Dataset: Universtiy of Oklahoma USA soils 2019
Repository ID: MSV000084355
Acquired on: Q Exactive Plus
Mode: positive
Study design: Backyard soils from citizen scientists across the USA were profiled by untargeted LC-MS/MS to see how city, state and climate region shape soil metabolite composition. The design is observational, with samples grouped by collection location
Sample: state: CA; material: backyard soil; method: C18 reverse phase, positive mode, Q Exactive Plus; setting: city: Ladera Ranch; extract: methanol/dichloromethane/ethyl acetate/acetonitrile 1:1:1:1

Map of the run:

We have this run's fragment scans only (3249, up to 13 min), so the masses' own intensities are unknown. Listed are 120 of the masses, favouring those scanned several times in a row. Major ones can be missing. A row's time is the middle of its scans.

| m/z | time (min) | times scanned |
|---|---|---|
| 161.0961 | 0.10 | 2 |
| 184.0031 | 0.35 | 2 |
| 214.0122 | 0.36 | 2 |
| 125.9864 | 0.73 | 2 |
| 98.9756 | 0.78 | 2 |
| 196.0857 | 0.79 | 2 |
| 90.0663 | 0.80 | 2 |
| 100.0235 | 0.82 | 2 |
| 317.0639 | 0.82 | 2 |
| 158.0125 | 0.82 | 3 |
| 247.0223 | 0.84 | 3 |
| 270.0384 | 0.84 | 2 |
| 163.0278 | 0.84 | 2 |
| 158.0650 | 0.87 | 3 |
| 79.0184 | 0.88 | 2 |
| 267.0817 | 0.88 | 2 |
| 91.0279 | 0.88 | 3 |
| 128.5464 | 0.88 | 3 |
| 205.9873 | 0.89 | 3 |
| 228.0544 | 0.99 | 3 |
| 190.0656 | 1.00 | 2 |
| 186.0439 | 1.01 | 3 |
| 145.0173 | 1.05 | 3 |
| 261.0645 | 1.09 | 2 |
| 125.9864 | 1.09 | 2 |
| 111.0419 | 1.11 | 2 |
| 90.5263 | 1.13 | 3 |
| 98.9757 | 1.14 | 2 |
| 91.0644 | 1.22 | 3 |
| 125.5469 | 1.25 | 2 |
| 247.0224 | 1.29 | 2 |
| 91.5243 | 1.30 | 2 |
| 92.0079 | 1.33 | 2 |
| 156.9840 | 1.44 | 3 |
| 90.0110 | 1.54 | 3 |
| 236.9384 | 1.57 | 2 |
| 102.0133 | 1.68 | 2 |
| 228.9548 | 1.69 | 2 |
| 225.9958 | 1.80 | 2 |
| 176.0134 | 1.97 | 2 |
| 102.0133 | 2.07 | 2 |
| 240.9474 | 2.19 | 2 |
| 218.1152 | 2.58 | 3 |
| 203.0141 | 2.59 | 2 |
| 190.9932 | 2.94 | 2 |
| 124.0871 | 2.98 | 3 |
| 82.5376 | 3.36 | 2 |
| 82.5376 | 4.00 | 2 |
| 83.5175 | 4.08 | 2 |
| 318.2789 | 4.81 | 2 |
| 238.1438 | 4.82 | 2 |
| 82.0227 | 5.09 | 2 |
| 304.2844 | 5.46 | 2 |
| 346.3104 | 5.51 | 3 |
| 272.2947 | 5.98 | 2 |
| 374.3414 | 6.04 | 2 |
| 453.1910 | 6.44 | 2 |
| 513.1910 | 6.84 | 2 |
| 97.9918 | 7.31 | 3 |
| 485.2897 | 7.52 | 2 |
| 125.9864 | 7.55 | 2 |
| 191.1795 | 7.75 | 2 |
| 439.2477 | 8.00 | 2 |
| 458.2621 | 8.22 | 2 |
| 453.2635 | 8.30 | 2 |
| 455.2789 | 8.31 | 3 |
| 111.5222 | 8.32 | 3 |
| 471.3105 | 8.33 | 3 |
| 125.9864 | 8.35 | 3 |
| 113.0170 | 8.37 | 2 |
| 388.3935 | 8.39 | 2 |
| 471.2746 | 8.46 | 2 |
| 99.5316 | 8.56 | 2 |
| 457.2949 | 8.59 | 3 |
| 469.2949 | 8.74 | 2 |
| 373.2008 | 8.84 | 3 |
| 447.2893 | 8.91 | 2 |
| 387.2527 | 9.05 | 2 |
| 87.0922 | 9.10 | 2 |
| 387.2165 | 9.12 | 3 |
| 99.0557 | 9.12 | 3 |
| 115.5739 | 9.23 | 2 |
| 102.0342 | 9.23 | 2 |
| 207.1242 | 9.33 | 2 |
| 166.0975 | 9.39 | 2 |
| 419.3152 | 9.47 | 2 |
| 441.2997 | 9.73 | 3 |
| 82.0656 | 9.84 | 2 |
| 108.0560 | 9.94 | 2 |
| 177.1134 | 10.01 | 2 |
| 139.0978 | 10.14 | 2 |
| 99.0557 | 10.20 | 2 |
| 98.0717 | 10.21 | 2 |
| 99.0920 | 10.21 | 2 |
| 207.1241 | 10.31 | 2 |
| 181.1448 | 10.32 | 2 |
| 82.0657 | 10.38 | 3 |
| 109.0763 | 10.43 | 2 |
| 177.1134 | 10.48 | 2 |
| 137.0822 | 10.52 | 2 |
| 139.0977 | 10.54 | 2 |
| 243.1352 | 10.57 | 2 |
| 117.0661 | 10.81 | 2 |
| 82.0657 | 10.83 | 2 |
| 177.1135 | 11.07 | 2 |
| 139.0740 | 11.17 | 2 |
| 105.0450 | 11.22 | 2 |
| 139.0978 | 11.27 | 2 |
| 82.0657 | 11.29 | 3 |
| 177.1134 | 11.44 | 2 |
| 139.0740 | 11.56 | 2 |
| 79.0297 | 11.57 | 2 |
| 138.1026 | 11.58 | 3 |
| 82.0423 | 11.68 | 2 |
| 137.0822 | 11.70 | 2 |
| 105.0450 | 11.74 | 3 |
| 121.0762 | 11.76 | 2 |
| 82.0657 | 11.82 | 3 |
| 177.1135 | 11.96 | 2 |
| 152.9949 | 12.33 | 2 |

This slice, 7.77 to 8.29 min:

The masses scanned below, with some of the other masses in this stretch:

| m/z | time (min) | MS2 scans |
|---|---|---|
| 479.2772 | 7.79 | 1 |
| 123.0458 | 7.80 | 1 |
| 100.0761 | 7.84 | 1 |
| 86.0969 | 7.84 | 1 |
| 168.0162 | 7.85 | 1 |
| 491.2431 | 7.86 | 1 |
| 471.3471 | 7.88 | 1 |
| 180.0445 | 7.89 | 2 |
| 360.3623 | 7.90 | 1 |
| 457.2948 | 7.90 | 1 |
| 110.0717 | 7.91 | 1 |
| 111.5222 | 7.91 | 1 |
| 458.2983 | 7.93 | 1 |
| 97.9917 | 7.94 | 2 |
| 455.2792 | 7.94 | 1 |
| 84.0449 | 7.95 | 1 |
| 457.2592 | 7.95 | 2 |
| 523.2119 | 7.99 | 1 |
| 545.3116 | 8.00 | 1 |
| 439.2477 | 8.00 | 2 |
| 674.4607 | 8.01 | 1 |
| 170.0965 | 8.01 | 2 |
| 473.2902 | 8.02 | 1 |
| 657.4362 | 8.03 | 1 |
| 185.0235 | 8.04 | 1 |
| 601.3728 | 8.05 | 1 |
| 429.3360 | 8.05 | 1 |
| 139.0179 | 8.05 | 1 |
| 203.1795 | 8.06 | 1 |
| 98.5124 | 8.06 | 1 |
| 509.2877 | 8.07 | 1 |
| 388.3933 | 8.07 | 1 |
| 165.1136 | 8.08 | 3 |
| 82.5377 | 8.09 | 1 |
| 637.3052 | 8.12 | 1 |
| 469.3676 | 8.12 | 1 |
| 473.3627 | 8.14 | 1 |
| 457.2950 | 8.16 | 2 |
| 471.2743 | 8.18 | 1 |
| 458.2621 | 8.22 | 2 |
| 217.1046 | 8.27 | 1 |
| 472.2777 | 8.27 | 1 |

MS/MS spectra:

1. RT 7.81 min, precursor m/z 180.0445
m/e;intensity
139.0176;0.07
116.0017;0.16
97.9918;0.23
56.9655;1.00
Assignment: Reads as calcium adduct ion (CaC6H10N3O+). Confidence 0.90.

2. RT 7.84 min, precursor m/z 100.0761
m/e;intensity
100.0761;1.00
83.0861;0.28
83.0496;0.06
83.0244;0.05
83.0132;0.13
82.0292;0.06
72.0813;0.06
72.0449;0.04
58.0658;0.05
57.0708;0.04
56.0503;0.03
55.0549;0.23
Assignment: C5H10NO+; most likely C5H9NO as [M+H]+. No structure assigned. Confidence 0.71.
Peak formulas, by exact mass: 100.0761 = C5H10NO+ (precursor); 83.0496 = C5H7O+ (NH3 lost); 72.0813 = C4H10N+ (CO lost); 72.0449 = C3H6NO+ (C2H4 lost); 58.0658 = C3H8N+ (C2H2O lost); 57.0708 = C4H9+ (HNCO lost); 56.0503 = C3H6N+ (C2H4O lost); 55.0549 = C4H7+ (CH3NO lost)

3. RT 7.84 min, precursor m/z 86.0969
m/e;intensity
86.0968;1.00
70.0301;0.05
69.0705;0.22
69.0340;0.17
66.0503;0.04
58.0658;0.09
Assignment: Ion formula C5H12N+; adduct and structure open. May be an in-source fragment. Confidence 0.99.
Peak formulas, by exact mass: 86.0968 = C5H12N+ (precursor); 69.0705 = C5H9+ (NH3 lost); 58.0658 = C3H8N+ (C2H4 lost)

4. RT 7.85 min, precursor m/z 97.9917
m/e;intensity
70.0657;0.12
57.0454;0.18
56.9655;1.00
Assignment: Likely inorganic or metal-containing ion. This scan alone may not settle the call. Confidence 0.78.

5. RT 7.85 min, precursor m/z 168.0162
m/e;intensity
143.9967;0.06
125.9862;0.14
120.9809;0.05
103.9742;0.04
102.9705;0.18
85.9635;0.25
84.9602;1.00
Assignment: Likely inorganic or metal-containing ion. Confidence 0.80.

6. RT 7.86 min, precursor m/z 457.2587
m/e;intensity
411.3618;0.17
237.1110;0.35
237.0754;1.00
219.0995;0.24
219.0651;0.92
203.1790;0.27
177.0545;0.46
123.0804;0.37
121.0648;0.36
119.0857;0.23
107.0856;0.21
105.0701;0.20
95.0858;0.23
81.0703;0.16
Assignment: Ion formula probably C27H37O6+. This ion alone may not settle the call. Confidence 0.74.
Peak formulas, by exact mass: 237.0754 = C12H13O5+; 219.0651 = C12H11O4+; 203.1790 = C15H23+; 177.0545 = C10H9O3+; 123.0804 = C8H11O+; 121.0648 = C8H9O+; 119.0857 = C9H11+; 107.0856 = C8H11+; 105.0701 = C8H9+; 95.0858 = C7H11+; 81.0703 = C6H9+

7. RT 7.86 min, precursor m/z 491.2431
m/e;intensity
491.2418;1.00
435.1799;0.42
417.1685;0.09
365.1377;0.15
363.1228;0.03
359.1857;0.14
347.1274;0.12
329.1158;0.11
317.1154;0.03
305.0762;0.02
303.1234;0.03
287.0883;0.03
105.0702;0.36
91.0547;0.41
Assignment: Ion formula probably C30H35O6+. Confidence 0.62.
Peak formulas, by exact mass: 491.2418 = C30H35O6+ (precursor); 435.1799 = C26H27O6+ (C4H8 lost); 417.1685 = C26H25O5+ (C4H10O lost); 365.1377 = C22H21O5+; 363.1228 = C22H19O5+; 359.1857 = C21H27O5+; 347.1274 = C22H19O4+; 303.1234 = C17H19O5+; 105.0702 = C8H9+; 91.0547 = C7H7+
Candidates for C30H34O6 [M+H]+, with the chance of each: CC(C)CC1C2=C(Oc3c(C(=O)CCc4ccccc4)c(O)cc(O)c31)C(C)(C)C(=O)C(C)(C)C2=O: 28%; CC(C)CC1C2=C(Oc3cc(O)c(C(=O)CCc4ccccc4)c(O)c31)C(C)(C)C(=O)C(C)(C)C2=O: 12%; not listed: 60%

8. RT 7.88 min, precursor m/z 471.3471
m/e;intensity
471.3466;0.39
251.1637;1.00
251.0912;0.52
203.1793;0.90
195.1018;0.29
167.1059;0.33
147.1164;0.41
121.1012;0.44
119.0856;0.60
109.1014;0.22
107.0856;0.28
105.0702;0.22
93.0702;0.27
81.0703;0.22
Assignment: Ion formula C30H47O4+; adduct and structure open. Confidence 1.00.
Peak formulas, by exact mass: 471.3466 = C30H47O4+ (precursor); 251.1637 = C15H23O3+; 203.1793 = C15H23+; 195.1018 = C11H15O3+; 147.1164 = C11H15+; 121.1012 = C9H13+; 119.0856 = C9H11+; 109.1014 = C8H13+; 107.0856 = C8H11+; 105.0702 = C8H9+; 93.0702 = C7H9+; 81.0703 = C6H9+

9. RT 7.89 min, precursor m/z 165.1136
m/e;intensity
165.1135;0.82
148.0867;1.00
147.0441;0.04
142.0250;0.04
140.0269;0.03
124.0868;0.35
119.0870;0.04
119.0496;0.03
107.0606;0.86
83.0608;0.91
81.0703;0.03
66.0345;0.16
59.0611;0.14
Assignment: Ion formula C8H13N4+; adduct and structure open. Confidence 1.00.
Peak formulas, by exact mass: 165.1135 = C8H13N4+ (precursor); 148.0867 = C8H10N3+ (NH3 lost); 124.0868 = C6H10N3+ (C2H3N lost); 107.0606 = C6H7N2+ (C2H6N2 lost); 83.0608 = C4H7N2+ (C4H6N2 lost); 66.0345 = C4H4N+ (C4H9N3 lost); 59.0611 = C2H7N2+

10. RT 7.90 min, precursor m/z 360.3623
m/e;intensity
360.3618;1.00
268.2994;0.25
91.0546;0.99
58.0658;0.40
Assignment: Cetalkonium, CCCCCCCCCCCCCCCC[N+](C)(C)Cc1ccccc1 or a close isomer (C25H46N, [M]+). Confidence 0.97. Class: Benzene and substituted derivatives.
Peak formulas, by exact mass: 360.3618 = C25H46N+ (precursor); 268.2994 = C18H38N+ (C7H8 lost); 91.0546 = C7H7+; 58.0658 = C3H8N+

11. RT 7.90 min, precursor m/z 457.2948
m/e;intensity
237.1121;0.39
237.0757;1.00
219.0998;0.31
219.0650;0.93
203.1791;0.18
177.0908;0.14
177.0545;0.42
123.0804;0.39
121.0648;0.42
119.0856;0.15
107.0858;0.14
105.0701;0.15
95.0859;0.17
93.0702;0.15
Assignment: Ion formula C28H41O5+; adduct and structure open. Confidence 0.99.
Peak formulas, by exact mass: 237.1121 = C13H17O4+; 237.0757 = C12H13O5+; 219.0650 = C12H11O4+; 203.1791 = C15H23+; 177.0908 = C11H13O2+; 177.0545 = C10H9O3+; 123.0804 = C8H11O+; 121.0648 = C8H9O+; 119.0856 = C9H11+; 107.0858 = C8H11+; 105.0701 = C8H9+; 95.0859 = C7H11+; 93.0702 = C7H9+

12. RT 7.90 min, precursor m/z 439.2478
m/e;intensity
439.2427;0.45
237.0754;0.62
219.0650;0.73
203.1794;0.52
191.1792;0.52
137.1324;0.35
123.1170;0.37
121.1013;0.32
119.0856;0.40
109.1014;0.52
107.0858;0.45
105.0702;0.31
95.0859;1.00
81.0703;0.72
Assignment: Ion formula probably C27H35O5+. Confidence 0.76.
Peak formulas, by exact mass: 237.0754 = C12H13O5+; 219.0650 = C12H11O4+; 203.1794 = C15H23+; 191.1792 = C14H23+; 137.1324 = C10H17+; 123.1170 = C9H15+; 121.1013 = C9H13+; 119.0856 = C9H11+; 109.1014 = C8H13+; 107.0858 = C8H11+; 105.0702 = C8H9+; 95.0859 = C7H11+; 81.0703 = C6H9+

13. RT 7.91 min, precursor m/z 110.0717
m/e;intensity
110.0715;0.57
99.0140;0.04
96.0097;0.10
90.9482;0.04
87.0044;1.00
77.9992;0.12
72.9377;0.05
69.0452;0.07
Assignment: C5H8N3+; most likely C5H7N3 as [M+H]+. No structure assigned. Much of the strong signal is not assigned to this ion.

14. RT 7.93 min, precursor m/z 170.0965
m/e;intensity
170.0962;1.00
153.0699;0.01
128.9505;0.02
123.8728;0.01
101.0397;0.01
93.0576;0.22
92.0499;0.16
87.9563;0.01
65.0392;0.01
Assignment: Ion formula C12H12N+; adduct and structure open. Confidence 1.00.
Peak formulas, by exact mass: 170.0962 = C12H12N+ (precursor); 153.0699 = C12H9+ (NH3 lost); 93.0576 = C6H7N+•; 92.0499 = C6H6N+ (C6H6 lost); 65.0392 = C5H5+

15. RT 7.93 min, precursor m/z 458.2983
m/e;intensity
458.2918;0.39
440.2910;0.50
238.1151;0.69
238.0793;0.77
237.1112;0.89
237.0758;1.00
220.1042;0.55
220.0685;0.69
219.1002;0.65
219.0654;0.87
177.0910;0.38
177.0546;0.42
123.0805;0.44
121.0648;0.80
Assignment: Ion formula C28H41O5+; adduct and structure open. What was isolated is the M+1 isotope of that ion. Confidence 0.92.

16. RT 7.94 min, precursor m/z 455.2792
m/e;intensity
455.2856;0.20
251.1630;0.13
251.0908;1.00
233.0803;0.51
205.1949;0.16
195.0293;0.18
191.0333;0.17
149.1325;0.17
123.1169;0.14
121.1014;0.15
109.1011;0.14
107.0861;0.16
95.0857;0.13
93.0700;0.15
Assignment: Ion formula C28H39O5+; adduct and structure open. Confidence 1.00.
Peak formulas, by exact mass: 251.0908 = C13H15O5+; 233.0803 = C13H13O4+; 205.1949 = C15H25+; 195.0293 = C9H7O5+; 191.0333 = C10H7O4+; 149.1325 = C11H17+; 123.1169 = C9H15+; 121.1014 = C9H13+; 109.1011 = C8H13+; 107.0861 = C8H11+; 95.0857 = C7H11+; 93.0700 = C7H9+

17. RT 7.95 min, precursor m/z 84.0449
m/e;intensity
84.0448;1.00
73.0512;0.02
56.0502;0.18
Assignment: C4H6NO+; most likely C4H5NO as [M+H]+. No structure assigned. Confidence 0.79.
Peak formulas, by exact mass: 84.0448 = C4H6NO+ (precursor); 56.0502 = C3H6N+ (CO lost)

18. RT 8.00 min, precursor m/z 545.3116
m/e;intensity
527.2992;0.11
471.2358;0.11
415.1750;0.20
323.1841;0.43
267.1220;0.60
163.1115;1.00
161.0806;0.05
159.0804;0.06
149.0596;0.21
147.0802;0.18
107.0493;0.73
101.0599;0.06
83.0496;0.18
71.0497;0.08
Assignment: [M+H]+ of C31H44O8, probably CC(C)(C)c1cc(CCC(=O)OCC(CO)(CO)COC(=O)CCc2ccc(O)c(C(C)(C)C)c2)ccc1O. Confidence 0.72. Class: Benzene and substituted derivatives.
Peak formulas, by exact mass: 527.2992 = C31H43O7+ (H2O lost); 415.1750 = C23H27O7+; 267.1220 = C14H19O5+; 163.1115 = C11H15O+ (*Cc1ccc(O)c(C(C)(C)C)c1); 161.0806 = C7H13O4+; 159.0804 = C11H11O+; 149.0596 = C9H9O2+; 147.0802 = C10H11O+; 107.0493 = C7H7O+ hydroxybenzyl; 101.0599 = C5H9O2+; 83.0496 = C5H7O+; 71.0497 = C4H7O+
Candidates for C31H44O8 [M+H]+, with the chance of each: CC(C)(C)c1cc(CCC(=O)OCC(CO)(CO)COC(=O)CCc2ccc(O)c(C(C)(C)C)c2)ccc1O: 72%; not listed: 28%

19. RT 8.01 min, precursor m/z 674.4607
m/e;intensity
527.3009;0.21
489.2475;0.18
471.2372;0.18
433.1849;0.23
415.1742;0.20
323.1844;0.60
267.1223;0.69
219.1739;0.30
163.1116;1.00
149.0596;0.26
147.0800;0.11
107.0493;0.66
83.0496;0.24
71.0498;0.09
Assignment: [M+NH4]+ of C39H60O8, probably CC(C)(C)c1cc(CCC(=O)OCC(CO)(CO)COC(=O)CCc2cc(C(C)(C)C)c(O)c(C(C)(C)C)c2)cc(C(C)(C)C)c1O. Confidence 0.76. Class: Benzene and substituted derivatives.
Peak formulas, by exact mass: 489.2475 = C27H37O8+; 433.1849 = C23H29O8+; 323.1844 = C18H27O5+; 267.1223 = C14H19O5+; 219.1739 = C15H23O+ (*Cc1cc(C(C)(C)C)c(O)c(C(C)(C)C)c1); 163.1116 = C11H15O+; 149.0596 = C9H9O2+; 147.0800 = C10H11O+; 107.0493 = C7H7O+ hydroxybenzyl; 83.0496 = C5H7O+; 71.0498 = C4H7O+
Candidates for C39H60O8 [M+NH4]+, with the chance of each: CC(C)(C)c1cc(CCC(=O)OCC(CO)(CO)COC(=O)CCc2cc(C(C)(C)C)c(O)c(C(C)(C)C)c2)cc(C(C)(C)C)c1O: 76%; not listed: 24%

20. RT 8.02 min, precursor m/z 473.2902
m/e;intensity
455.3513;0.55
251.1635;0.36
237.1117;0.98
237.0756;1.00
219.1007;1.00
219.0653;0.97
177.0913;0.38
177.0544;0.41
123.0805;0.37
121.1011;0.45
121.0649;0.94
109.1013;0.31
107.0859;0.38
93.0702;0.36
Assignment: Ion formula probably C28H41O6+. Confidence 0.78.
Peak formulas, by exact mass: 251.1635 = C15H23O3+; 237.1117 = C13H17O4+; 237.0756 = C12H13O5+; 219.0653 = C12H11O4+; 177.0913 = C11H13O2+; 177.0544 = C10H9O3+; 123.0805 = C8H11O+; 121.1011 = C9H13+; 121.0649 = C8H9O+; 109.1013 = C8H13+; 107.0859 = C8H11+; 93.0702 = C7H9+

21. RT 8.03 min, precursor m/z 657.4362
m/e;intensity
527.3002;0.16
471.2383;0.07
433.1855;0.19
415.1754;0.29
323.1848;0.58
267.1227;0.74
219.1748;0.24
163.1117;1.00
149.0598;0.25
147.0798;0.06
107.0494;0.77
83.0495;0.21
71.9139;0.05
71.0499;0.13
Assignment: Appears at about the same time as scan 19, and the two masses fit one molecule, C39H60O8, as [M+NH4]+ there and [M+H]+ here. [M+H]+ of C39H60O8, probably CC(C)(C)c1cc(CCC(=O)OCC(CO)(CO)COC(=O)CCc2cc(C(C)(C)C)c(O)c(C(C)(C)C)c2)cc(C(C)(C)C)c1O. Confidence 0.72. Class: Benzene and substituted derivatives.
Peak formulas, by exact mass: 527.3002 = C31H43O7+; 471.2383 = C27H35O7+; 433.1855 = C23H29O8+; 415.1754 = C23H27O7+; 323.1848 = C18H27O5+; 267.1227 = C14H19O5+; 219.1748 = C15H23O+ (*Cc1cc(C(C)(C)C)c(O)c(C(C)(C)C)c1); 163.1117 = C11H15O+; 149.0598 = C9H9O2+; 147.0798 = C10H11O+; 107.0494 = C7H7O+ hydroxybenzyl; 83.0495 = C5H7O+; 71.0499 = C4H7O+
Candidates for C39H60O8 [M+H]+, with the chance of each: CC(C)(C)c1cc(CCC(=O)OCC(CO)(CO)COC(=O)CCc2cc(C(C)(C)C)c(O)c(C(C)(C)C)c2)cc(C(C)(C)C)c1O: 72%; not listed: 28%

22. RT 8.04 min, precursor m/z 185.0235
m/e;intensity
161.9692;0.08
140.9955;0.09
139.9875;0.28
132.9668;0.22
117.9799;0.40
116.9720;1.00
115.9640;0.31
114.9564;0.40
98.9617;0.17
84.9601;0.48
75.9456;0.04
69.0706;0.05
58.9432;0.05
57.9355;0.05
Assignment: Likely inorganic or metal-containing ion. Confidence 0.80.

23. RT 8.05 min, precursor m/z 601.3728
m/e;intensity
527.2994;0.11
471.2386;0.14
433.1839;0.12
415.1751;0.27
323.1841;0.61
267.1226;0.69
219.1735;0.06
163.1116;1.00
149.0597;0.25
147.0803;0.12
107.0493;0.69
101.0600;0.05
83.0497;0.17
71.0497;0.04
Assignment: Ion formula probably C35H53O8+. Confidence 0.63.
Peak formulas, by exact mass: 527.2994 = C31H43O7+ (C4H10O lost); 471.2386 = C27H35O7+; 415.1751 = C23H27O7+; 267.1226 = C14H19O5+; 163.1116 = C11H15O+; 149.0597 = C9H9O2+; 147.0803 = C10H11O+; 107.0493 = C7H7O+; 101.0600 = C5H9O2+; 83.0497 = C5H7O+; 71.0497 = C4H7O+
Candidates for C35H52O8 [M+H]+, with the chance of each: CC(C)(C)c1cc(CCC(=O)OCC(CO)(CO)COC(=O)CCc2cc(C(C)(C)C)c(O)c(C(C)(C)C)c2)ccc1O (in silico): 16%; not listed: 84%

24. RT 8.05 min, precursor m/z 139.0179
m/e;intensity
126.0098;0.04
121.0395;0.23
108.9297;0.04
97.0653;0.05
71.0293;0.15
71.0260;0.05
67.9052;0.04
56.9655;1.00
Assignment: Reads as calcium adduct ion (CaC4H7N2O+). This scan alone may not settle the call. Confidence 0.90.

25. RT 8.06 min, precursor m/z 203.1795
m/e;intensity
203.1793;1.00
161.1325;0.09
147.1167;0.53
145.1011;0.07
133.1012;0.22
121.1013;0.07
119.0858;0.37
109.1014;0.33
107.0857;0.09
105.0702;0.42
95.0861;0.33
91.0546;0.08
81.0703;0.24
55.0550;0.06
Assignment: Ion formula C15H23+; adduct and structure open. Confidence 1.00.
Peak formulas, by exact mass: 203.1793 = C15H23+ (precursor); 161.1325 = C12H17+ (C3H6 lost); 147.1167 = C11H15+ (C4H8 lost); 145.1011 = C11H13+ (C4H10 lost); 133.1012 = C10H13+ (C5H10 lost); 121.1013 = C9H13+ (C6H10 lost); 119.0858 = C9H11+ (C6H12 lost); 109.1014 = C8H13+ (C7H10 lost); 107.0857 = C8H11+ (C7H12 lost); 105.0702 = C8H9+ (C7H14 lost); 95.0861 = C7H11+; 91.0546 = C7H7+; 81.0703 = C6H9+; 55.0550 = C4H7+

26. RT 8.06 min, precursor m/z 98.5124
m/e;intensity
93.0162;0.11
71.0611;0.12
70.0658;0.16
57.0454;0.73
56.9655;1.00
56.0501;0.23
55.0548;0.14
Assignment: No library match. Formula: undetermined.

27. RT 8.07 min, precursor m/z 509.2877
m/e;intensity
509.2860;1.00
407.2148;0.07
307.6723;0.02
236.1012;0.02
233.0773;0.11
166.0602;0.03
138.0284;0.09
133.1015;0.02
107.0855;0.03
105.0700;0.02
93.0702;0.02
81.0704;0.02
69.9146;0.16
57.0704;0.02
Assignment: Ion formula probably C29H42NaO6+.

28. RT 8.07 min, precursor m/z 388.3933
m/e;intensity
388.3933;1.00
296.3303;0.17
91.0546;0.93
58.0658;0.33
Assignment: Ion formula C27H50N+; adduct and structure open. Confidence 1.00. Class: Benzene and substituted derivatives.
Peak formulas, by exact mass: 388.3933 = C27H50N+ (precursor); 296.3303 = C20H42N+ (C7H8 lost); 91.0546 = C7H7+; 58.0658 = C3H8N+

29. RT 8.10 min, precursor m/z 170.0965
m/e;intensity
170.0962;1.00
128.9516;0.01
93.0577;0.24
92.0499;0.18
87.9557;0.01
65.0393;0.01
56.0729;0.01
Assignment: Ion formula C12H12N+; adduct and structure open. Confidence 1.00. Class: Benzene and substituted derivatives.
Peak formulas, by exact mass: 170.0962 = C12H12N+ (precursor); 93.0577 = C6H7N+•; 92.0499 = C6H6N+ (C6H6 lost); 65.0393 = C5H5+

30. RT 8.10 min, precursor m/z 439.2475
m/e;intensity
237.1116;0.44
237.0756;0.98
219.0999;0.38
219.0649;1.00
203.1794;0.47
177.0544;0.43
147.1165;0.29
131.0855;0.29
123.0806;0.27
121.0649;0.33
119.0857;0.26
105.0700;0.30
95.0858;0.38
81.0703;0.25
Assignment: Ion formula probably C27H35O5+. Confidence 0.76.
Peak formulas, by exact mass: 237.1116 = C13H17O4+; 237.0756 = C12H13O5+; 219.0649 = C12H11O4+; 203.1794 = C15H23+; 177.0544 = C10H9O3+; 147.1165 = C11H15+; 131.0855 = C10H11+; 123.0806 = C8H11O+; 121.0649 = C8H9O+; 119.0857 = C9H11+; 105.0700 = C8H9+; 95.0858 = C7H11+; 81.0703 = C6H9+

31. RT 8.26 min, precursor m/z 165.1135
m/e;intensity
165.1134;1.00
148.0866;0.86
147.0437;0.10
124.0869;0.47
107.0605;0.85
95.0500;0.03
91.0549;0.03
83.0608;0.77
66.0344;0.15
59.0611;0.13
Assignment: Ion formula C8H13N4+; adduct and structure open. Confidence 1.00.
Peak formulas, by exact mass: 165.1134 = C8H13N4+ (precursor); 148.0866 = C8H10N3+ (NH3 lost); 124.0869 = C6H10N3+ (C2H3N lost); 107.0605 = C6H7N2+ (C2H6N2 lost); 83.0608 = C4H7N2+ (C4H6N2 lost); 66.0344 = C4H4N+ (C4H9N3 lost); 59.0611 = C2H7N2+

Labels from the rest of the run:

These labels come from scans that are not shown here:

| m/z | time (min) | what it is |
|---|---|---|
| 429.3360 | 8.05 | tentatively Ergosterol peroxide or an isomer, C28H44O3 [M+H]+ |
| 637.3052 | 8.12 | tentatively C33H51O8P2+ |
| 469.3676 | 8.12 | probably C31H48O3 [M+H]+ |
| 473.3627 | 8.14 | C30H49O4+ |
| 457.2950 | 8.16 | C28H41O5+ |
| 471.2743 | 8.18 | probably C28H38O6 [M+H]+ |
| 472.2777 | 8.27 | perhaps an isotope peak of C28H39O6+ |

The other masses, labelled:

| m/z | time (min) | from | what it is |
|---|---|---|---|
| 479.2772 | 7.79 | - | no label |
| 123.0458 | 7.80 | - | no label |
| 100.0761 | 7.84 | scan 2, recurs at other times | probably C5H9NO [M+H]+ (perhaps background, or a peak's tail) |
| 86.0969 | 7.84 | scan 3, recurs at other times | C5H12N+ (perhaps background, or a peak's tail) |
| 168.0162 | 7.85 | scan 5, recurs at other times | probably an inorganic or metal-containing ion (perhaps background, or a peak's tail) |
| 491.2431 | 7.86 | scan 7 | tentatively C30H35O6+ |
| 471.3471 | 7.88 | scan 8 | C30H47O4+ |
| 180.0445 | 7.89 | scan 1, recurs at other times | probably a calcium adduct ion (perhaps background, or a peak's tail) |
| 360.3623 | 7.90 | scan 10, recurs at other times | Cetalkonium or an isomer, C25H46N [M]+, usually a lab contaminant (perhaps background, or a peak's tail) |
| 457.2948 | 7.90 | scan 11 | C28H41O5+ |
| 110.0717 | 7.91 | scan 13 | probably C5H7N3 [M+H]+ (the spectrum may be mixed) |
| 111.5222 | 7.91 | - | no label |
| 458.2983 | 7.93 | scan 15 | perhaps an isotope peak of C28H41O5+ |
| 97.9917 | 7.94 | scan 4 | probably an inorganic or metal-containing ion |
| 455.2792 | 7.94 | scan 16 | C28H39O5+ |
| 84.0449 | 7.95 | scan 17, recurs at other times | probably C4H5NO [M+H]+ (perhaps background, or a peak's tail) |
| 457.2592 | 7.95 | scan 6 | tentatively C27H37O6+ |
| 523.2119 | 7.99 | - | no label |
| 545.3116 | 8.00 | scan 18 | likely CC(C)(C)c1cc(CCC(=O)OCC(CO)(CO)COC(=O)CCc2ccc(O)c(C(C)(C)C)c2)ccc1O, C31H44O8 [M+H]+, usually a lab contaminant |
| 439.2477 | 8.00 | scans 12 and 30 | tentatively C27H35O5+ |
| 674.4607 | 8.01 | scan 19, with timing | probably [M+NH4]+ of the molecule that gives 657.4362 (C39H60O8), usually a lab contaminant |
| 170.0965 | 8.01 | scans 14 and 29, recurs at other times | C12H12N+ (perhaps background, or a peak's tail) |
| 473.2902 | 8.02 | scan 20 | tentatively C28H41O6+ |
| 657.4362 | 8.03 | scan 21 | likely CC(C)(C)c1cc(CCC(=O)OCC(CO)(CO)COC(=O)CCc2cc(C(C)(C)C)c(O)c(C(C)(C)C)c2)cc(C(C)(C)C)c1O, C39H60O8 [M+H]+, usually a lab contaminant |
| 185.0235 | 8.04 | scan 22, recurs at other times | probably an inorganic or metal-containing ion (perhaps background, or a peak's tail) |
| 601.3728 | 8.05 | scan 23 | tentatively C35H53O8+ |
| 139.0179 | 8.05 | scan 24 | probably a calcium adduct ion |
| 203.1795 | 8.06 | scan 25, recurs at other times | C15H23+ (perhaps background, or a peak's tail) |
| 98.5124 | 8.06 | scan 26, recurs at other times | no label (perhaps background, or a peak's tail) |
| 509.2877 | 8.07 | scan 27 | tentatively C29H42NaO6+ |
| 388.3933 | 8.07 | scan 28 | C27H50N+ |
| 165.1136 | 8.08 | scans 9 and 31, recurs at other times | C8H13N4+ (perhaps background, or a peak's tail) |
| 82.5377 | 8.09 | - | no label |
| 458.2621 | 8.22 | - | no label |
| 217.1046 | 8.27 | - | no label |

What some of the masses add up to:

- At 8.03 min, 2 masses probably come from one molecule, likely CC(C)(C)c1cc(CCC(=O)OCC(CO)(CO)COC(=O)CCc2cc(C(C)(C)C)c(O)c(C(C)(C)C)c2)cc(C(C)(C)C)c1O (C39H60O8), usually a lab contaminant: 657.4362 [M+H]+ and 674.4607 [M+NH4]+.